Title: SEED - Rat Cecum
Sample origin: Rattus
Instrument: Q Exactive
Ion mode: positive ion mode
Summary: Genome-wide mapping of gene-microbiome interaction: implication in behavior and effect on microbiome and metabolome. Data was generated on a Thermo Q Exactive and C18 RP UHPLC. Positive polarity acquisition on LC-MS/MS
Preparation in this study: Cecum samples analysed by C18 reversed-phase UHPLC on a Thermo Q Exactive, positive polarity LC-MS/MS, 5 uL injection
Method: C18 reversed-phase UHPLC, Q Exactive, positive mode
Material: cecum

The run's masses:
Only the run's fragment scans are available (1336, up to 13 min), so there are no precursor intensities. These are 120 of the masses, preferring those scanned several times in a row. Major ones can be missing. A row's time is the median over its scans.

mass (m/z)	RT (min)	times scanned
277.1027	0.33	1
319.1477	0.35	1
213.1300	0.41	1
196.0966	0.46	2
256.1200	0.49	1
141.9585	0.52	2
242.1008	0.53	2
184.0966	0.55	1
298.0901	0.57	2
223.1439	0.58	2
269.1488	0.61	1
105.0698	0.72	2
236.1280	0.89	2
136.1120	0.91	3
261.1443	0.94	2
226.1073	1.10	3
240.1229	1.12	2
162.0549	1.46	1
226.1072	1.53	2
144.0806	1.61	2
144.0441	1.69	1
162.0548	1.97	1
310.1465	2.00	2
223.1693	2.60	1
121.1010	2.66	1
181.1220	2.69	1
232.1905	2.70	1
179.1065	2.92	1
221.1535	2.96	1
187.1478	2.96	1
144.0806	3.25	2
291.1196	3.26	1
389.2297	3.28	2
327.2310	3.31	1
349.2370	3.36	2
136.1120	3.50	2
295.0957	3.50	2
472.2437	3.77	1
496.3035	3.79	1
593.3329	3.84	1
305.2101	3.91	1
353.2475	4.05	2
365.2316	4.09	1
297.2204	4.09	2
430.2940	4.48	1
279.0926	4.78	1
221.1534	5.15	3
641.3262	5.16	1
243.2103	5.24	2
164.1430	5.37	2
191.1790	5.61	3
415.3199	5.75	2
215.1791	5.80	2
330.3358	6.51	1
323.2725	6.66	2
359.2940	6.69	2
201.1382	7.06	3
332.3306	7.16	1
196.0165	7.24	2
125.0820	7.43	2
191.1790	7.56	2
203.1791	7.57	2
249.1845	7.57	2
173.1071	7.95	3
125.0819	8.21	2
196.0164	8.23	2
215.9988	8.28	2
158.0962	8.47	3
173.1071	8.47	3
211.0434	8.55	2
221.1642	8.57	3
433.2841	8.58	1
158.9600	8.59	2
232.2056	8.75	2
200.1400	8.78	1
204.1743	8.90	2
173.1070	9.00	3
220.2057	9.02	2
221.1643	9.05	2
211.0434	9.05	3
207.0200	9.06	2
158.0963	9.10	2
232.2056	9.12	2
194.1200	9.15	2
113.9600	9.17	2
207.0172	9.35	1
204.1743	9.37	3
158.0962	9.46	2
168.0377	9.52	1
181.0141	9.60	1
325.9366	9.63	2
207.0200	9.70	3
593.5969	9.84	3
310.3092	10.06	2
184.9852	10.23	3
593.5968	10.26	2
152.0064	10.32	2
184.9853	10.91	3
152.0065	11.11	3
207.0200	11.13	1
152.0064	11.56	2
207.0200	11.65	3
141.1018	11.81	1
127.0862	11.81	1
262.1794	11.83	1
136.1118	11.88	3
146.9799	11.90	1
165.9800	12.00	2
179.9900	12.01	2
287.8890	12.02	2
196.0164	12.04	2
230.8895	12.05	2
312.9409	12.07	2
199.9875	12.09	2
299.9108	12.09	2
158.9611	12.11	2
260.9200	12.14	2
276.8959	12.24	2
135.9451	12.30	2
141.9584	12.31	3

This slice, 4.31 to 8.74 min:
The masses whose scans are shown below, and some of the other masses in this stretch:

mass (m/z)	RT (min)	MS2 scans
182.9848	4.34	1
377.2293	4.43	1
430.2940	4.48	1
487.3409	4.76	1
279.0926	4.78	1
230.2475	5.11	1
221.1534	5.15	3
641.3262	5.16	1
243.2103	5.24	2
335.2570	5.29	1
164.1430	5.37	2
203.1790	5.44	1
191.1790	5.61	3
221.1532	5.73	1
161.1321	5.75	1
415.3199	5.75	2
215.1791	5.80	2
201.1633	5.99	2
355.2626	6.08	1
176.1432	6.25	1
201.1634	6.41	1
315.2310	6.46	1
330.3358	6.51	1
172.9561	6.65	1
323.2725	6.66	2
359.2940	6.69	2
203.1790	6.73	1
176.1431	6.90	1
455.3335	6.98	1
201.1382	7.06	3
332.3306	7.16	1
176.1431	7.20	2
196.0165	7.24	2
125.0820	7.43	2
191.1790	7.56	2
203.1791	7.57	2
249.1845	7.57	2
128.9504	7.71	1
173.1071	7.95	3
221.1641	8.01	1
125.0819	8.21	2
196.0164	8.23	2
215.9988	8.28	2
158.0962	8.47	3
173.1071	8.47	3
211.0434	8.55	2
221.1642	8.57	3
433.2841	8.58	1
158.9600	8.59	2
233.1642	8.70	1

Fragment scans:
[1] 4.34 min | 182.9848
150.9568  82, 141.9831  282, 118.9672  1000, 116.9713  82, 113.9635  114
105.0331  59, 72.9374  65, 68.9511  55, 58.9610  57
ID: Likely inorganic or metal-containing ion.

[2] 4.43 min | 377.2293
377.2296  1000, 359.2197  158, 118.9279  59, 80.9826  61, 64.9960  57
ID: Composition C20H34NaO5+; not identified further.
Annotated peaks: 359.2197: C20H32NaO4+ (loss of H2O); 377.2296: C20H34NaO5+ precursor

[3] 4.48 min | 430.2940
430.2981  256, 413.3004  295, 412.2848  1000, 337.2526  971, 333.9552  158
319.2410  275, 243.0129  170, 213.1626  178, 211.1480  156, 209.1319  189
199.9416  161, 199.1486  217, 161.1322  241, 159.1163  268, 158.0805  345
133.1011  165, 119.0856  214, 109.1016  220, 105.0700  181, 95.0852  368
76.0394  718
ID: Composition C26H40NO4+; not identified further.
Annotated peaks: 76.0394: C2H6NO2+; 95.0852: C7H11+; 105.0700: C8H9+; 109.1016: C8H13+; 119.0856: C9H11+; 133.1011: C10H13+; 158.0805: C7H12NO3+; 159.1163: C12H15+; 161.1322: C12H17+; 199.1486: C15H19+; 209.1319: C16H17+; 211.1480: C16H19+; 213.1626: C16H21+; 319.2410: C24H31+; 337.2526: C24H33O+ (loss of C2H7NO3); 412.2848: C26H38NO3+ (loss of H2O); 430.2981: C26H40NO4+ precursor

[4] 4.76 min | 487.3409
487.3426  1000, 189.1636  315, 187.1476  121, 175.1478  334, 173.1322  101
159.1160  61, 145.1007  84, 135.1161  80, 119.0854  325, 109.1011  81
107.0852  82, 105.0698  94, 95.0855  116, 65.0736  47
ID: Composition C30H47O5+; not identified further.
Annotated peaks: 95.0855: C7H11+; 105.0698: C8H9+; 107.0852: C8H11+; 109.1011: C8H13+; 119.0854: C9H11+; 135.1161: C10H15+; 145.1007: C11H13+; 159.1160: C12H15+; 173.1322: C13H17+; 175.1478: C13H19+; 187.1476: C14H19+; 189.1636: C14H21+; 487.3426: C30H47O5+ precursor

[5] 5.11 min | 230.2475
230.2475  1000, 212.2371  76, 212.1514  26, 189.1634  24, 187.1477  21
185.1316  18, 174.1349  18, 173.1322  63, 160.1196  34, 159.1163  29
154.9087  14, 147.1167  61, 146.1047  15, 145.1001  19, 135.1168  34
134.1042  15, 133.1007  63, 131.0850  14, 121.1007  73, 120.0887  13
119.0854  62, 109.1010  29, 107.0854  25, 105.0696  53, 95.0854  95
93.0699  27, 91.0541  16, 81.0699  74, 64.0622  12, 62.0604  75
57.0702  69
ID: C14H32NO+; most likely C14H31NO as [M+H]+. No structure assigned.

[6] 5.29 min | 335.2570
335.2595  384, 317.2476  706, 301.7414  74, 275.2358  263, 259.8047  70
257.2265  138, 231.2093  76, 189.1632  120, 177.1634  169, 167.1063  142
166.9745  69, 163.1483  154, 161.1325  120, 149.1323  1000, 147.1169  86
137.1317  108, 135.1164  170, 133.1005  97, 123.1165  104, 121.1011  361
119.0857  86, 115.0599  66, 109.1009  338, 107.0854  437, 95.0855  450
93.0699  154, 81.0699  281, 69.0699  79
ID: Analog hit: copalol | C=C1CCC2C(C)(C)CCCC2(C)C1CCC(C)=CCO | [M+H]+ | delta +43.9898 | +CO2. Formula C21H34O3, [M+H]+. The formula is firmer than the structure.
Annotated peaks: 81.0699: C6H9+; 93.0699: C7H9+; 95.0855: C7H11+; 107.0854: C8H11+; 109.1009: C8H13+; 119.0857: C9H11+; 121.1011: C9H13+; 123.1165: C9H15+; 133.1005: C10H13+; 135.1164: C10H15+; 137.1317: C10H17+ (loss of C11H18O3); 147.1169: C11H15+ (loss of C10H20O3); 149.1323: C11H17+ (loss of C10H18O3); 161.1325: C12H17+ (loss of C9H18O3); 163.1483: C12H19+ (loss of C9H16O3); 167.1063: C10H15O2+ (loss of C11H20O); 177.1634: C13H21+ (loss of C8H14O3); 189.1632: C14H21+ (loss of C7H14O3); 317.2476: C21H33O2+ (loss of H2O); 335.2595: C21H35O3+ precursor

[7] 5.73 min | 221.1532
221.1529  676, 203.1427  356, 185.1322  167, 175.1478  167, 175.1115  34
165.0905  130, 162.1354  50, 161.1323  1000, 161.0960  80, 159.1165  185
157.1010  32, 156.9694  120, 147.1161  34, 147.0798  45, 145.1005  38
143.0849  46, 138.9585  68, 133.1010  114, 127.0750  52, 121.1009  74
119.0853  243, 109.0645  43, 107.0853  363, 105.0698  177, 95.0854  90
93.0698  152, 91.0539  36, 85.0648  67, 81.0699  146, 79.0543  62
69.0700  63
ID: Composition C14H21O2+; not identified further.
Annotated peaks: 69.0700: C5H9+ (loss of C9H12O2); 79.0543: C6H7+ (loss of C8H14O2); 81.0699: C6H9+ (loss of C8H12O2); 85.0648: C5H9O+ (loss of C9H12O); 93.0698: C7H9+ (loss of C7H12O2); 95.0854: C7H11+ (loss of C7H10O2); 105.0698: C8H9+ (loss of C6H12O2); 107.0853: C8H11+ (loss of C6H10O2); 109.0645: C7H9O+ (loss of C7H12O); 119.0853: C9H11+ (loss of C5H10O2); 121.1009: C9H13+ (loss of C5H8O2); 127.0750: C7H11O2+ (loss of C7H10); 133.1010: C10H13+ (loss of C4H8O2); 143.0849: C11H11+; 147.0798: C10H11O+ (loss of C4H10O); 159.1165: C12H15+ (loss of C2H6O2); 161.0960: C11H13O+ (loss of C3H8O); 161.1323: C12H17+ (loss of C2H4O2); 165.0905: C10H13O2+ (loss of C4H8); 175.1478: C13H19+ (loss of CH2O2); 185.1322: C14H17+ (loss of 2 H2O); 203.1427: C14H19O+ (loss of H2O); 221.1529: C14H21O2+ precursor

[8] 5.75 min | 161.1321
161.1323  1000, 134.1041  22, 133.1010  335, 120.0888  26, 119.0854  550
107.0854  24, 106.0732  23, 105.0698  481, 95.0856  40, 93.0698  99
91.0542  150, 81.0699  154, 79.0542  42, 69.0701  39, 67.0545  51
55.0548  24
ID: Composition C12H17+; not identified further.
Annotated peaks: 55.0548: C4H7+ (loss of C8H10); 67.0545: C5H7+ (loss of C7H10); 69.0701: C5H9+ (loss of C7H8); 79.0542: C6H7+ (loss of C6H10); 81.0699: C6H9+ (loss of C6H8); 91.0542: C7H7+ (loss of C5H10); 93.0698: C7H9+ (loss of C5H8); 95.0856: C7H11+ (loss of C5H6); 105.0698: C8H9+ (loss of C4H8); 107.0854: C8H11+ (loss of C4H6); 119.0854: C9H11+ (loss of C3H6); 133.1010: C10H13+ (loss of C2H4); 161.1323: C12H17+ precursor

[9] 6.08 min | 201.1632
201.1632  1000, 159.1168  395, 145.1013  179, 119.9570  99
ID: Composition C15H21+; not identified further.
Annotated peaks: 145.1013: C11H13+ (loss of C4H8); 159.1168: C12H15+ (loss of C3H6); 201.1632: C15H21+ precursor

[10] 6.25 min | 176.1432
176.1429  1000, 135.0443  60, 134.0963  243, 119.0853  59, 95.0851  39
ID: Composition C12H18N+; not identified further.
Annotated peaks: 95.0851: C7H11+ (loss of C5H7N); 119.0853: C9H11+ (loss of C3H7N); 134.0963: C9H12N+ (loss of C3H6); 176.1429: C12H18N+ precursor

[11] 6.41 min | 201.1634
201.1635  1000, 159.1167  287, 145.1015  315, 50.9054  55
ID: Composition C15H21+; not identified further.
Annotated peaks: 145.1015: C11H13+ (loss of C4H8); 159.1167: C12H15+ (loss of C3H6); 201.1635: C15H21+ precursor

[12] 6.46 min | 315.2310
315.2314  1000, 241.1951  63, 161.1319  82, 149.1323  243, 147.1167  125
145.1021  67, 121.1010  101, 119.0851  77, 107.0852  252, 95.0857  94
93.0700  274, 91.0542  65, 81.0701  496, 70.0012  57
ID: C21H31O2+; most likely C21H30O2 as [M+H]+. No structure assigned.
Annotated peaks: 81.0701: C6H9+; 91.0542: C7H7+; 93.0700: C7H9+; 95.0857: C7H11+; 107.0852: C8H11+; 119.0851: C9H11+ (loss of C12H20O2); 121.1010: C9H13+ (loss of C12H18O2); 147.1167: C11H15+ (loss of C10H16O2); 149.1323: C11H17+ (loss of C10H14O2); 161.1319: C12H17+ (loss of C9H14O2); 241.1951: C18H25+ (loss of C3H6O2); 315.2314: C21H31O2+ precursor
Ranked candidates for C21H30O2 [M+H]+: CC12CCC=CC1=CCC1C2CCC2(C)C(C(=O)CO)CCC12 25%; CC12CCC3C4CCCC=C4CCC3C1CCC21CCC(=O)O1 5%; CC12CC=CC=C1CCC1C2CCC2(C)C(CC(=O)O)CCC12 3%; CC(=O)C1=CC=C2C3CCC4CC(O)CCC4(C)C3CCC12C (in silico) 3%; none of these 64%

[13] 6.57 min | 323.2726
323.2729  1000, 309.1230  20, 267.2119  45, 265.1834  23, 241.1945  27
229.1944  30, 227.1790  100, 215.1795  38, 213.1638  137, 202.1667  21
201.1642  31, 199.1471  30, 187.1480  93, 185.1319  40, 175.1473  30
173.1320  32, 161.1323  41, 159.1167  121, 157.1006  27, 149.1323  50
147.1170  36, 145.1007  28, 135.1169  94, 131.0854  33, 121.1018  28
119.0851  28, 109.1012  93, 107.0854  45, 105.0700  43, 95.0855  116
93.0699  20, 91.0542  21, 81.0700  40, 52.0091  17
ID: Composition C24H35+; not identified further.
Annotated peaks: 81.0700: C6H9+; 91.0542: C7H7+; 93.0699: C7H9+; 95.0855: C7H11+; 105.0700: C8H9+; 107.0854: C8H11+; 109.1012: C8H13+; 119.0851: C9H11+; 121.1018: C9H13+; 131.0854: C10H11+ (loss of C14H24); 135.1169: C10H15+ (loss of C14H20); 145.1007: C11H13+ (loss of C13H22); 147.1170: C11H15+ (loss of C13H20); 149.1323: C11H17+ (loss of C13H18); 157.1006: C12H13+ (loss of C12H22); 159.1167: C12H15+ (loss of C12H20); 161.1323: C12H17+ (loss of C12H18); 173.1320: C13H17+ (loss of C11H18); 175.1473: C13H19+ (loss of C11H16); 185.1319: C14H17+ (loss of C10H18); 187.1480: C14H19+ (loss of C10H16); 199.1471: C15H19+ (loss of C9H16); 201.1642: C15H21+ (loss of C9H14); 213.1638: C16H21+ (loss of C8H14); 215.1795: C16H23+ (loss of C8H12); 227.1790: C17H23+ (loss of C7H12); 229.1944: C17H25+ (loss of C7H10); 241.1945: C18H25+ (loss of C6H10); 323.2729: C24H35+ precursor

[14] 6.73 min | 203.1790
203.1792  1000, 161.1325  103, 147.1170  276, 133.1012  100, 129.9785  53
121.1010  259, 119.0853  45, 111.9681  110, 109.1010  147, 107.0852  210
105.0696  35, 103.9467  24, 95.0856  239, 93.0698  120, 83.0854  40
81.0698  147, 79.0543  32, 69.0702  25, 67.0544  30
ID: Composition C15H23+; not identified further.
Annotated peaks: 67.0544: C5H7+ (loss of C10H16); 69.0702: C5H9+ (loss of C10H14); 79.0543: C6H7+ (loss of C9H16); 81.0698: C6H9+ (loss of C9H14); 83.0854: C6H11+ (loss of C9H12); 93.0698: C7H9+ (loss of C8H14); 95.0856: C7H11+ (loss of C8H12); 105.0696: C8H9+ (loss of C7H14); 107.0852: C8H11+ (loss of C7H12); 109.1010: C8H13+ (loss of C7H10); 119.0853: C9H11+ (loss of C6H12); 121.1010: C9H13+ (loss of C6H10); 133.1012: C10H13+ (loss of C5H10); 147.1170: C11H15+ (loss of C4H8); 161.1325: C12H17+ (loss of C3H6); 203.1792: C15H23+ precursor

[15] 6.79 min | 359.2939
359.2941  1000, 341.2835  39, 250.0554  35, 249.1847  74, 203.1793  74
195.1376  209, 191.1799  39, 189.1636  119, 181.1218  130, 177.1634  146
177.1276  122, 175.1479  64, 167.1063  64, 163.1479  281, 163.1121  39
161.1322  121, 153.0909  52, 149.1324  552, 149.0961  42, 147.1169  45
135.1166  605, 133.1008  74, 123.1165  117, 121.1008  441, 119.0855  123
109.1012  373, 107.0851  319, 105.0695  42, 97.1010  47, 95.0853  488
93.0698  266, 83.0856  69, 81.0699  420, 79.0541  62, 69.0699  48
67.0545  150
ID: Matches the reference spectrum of Lithocholic acid. Formula C24H40O3, ion [M+H-H2O]+, structure O=C(O)CCC(C)C1CCC2C3CCC4CC(O)CCC4(C)C3CCC12C. Regioisomers cannot be ruled out by MS2.
Annotated peaks: 67.0545: C5H7+; 69.0699: C5H9+; 79.0541: C6H7+; 81.0699: C6H9+; 83.0856: C6H11+; 93.0698: C7H9+; 95.0853: C7H11+; 97.1010: C7H13+; 105.0695: C8H9+; 107.0851: C8H11+; 109.1012: C8H13+; 119.0855: C9H11+; 121.1008: C9H13+; 123.1165: C9H15+; 133.1008: C10H13+; 135.1166: C10H15+; 147.1169: C11H15+; 149.0961: C10H13O+; 149.1324: C11H17+; 153.0909: C9H13O2+; 161.1322: C12H17+ (loss of C12H22O2); 163.1121: C11H15O+ (loss of C13H24O); 163.1479: C12H19+ (loss of C12H20O2); 167.1063: C10H15O2+ (loss of C14H24); 175.1479: C13H19+ (loss of C11H20O2); 177.1276: C12H17O+ (loss of C12H22O); 177.1634: C13H21+ (loss of C11H18O2); 181.1218: C11H17O2+ (loss of C13H22); 189.1636: C14H21+ (loss of C10H18O2); 195.1376: C12H19O2+ (loss of C12H20); 203.1793: C15H23+ (loss of C9H16O2); 249.1847: C16H25O2+ (loss of C8H14); 341.2835: C24H37O+ (loss of H2O); 359.2941: C24H39O2+ precursor

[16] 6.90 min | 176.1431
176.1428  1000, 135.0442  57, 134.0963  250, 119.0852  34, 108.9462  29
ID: Composition C12H18N+; not identified further.
Annotated peaks: 119.0852: C9H11+ (loss of C3H7N); 134.0963: C9H12N+ (loss of C3H6); 176.1428: C12H18N+ precursor

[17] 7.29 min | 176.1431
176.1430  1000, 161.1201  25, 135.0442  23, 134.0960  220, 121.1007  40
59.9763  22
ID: Composition C12H18N+; not identified further.
Annotated peaks: 121.1007: C9H13+ (loss of C3H5N); 134.0960: C9H12N+ (loss of C3H6); 161.1201: C11H15N+•; 176.1430: C12H18N+ precursor

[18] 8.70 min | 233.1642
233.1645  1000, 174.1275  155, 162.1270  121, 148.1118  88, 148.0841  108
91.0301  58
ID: Composition C14H21N2O+; not identified further.
Annotated peaks: 148.1118: C10H14N+ (loss of C4H7NO); 162.1270: C11H16N+ (loss of C3H5NO); 174.1275: C12H16N+ (loss of C2H5NO); 233.1645: C14H21N2O+ precursor

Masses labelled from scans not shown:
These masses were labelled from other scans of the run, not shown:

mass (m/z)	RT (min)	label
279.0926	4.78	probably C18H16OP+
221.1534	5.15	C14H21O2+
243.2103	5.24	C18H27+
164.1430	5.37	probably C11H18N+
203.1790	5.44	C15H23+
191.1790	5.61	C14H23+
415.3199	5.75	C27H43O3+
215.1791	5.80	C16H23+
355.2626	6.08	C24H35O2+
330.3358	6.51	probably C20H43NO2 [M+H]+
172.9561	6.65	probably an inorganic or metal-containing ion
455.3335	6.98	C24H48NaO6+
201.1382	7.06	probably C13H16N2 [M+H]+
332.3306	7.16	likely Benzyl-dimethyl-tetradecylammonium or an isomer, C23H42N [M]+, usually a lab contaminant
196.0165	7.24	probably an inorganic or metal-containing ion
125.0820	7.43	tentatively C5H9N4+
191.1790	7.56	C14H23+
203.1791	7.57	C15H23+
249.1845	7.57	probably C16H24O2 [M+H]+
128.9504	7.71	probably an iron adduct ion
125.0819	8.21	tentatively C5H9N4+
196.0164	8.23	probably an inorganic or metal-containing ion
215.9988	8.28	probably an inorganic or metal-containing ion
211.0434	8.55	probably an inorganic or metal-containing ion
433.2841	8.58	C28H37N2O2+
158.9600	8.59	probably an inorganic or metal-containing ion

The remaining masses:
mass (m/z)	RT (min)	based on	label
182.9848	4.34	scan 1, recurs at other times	probably an inorganic or metal-containing ion (perhaps background, or a peak's tail)
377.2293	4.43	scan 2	C20H34NaO5+
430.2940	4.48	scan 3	C26H40NO4+
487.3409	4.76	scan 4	C30H47O5+
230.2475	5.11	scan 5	probably C14H31NO [M+H]+
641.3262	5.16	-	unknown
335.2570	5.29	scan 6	probably C21H34O3 [M+H]+
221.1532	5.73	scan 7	C14H21O2+
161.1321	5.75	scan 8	C12H17+
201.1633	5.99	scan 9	C15H21+
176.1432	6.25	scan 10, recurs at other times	C12H18N+ (perhaps background, or a peak's tail)
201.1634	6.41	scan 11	C15H21+
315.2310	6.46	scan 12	probably C21H30O2 [M+H]+
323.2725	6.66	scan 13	C24H35+
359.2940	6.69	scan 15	putatively Lithocholic acid, C24H40O3 [M+H-H2O]+
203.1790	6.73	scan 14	C15H23+
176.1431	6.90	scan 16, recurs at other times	C12H18N+ (perhaps background, or a peak's tail)
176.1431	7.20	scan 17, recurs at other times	C12H18N+ (perhaps background, or a peak's tail)
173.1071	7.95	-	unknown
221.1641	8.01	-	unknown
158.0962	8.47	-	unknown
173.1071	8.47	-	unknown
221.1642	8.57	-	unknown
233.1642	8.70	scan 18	C14H21N2O+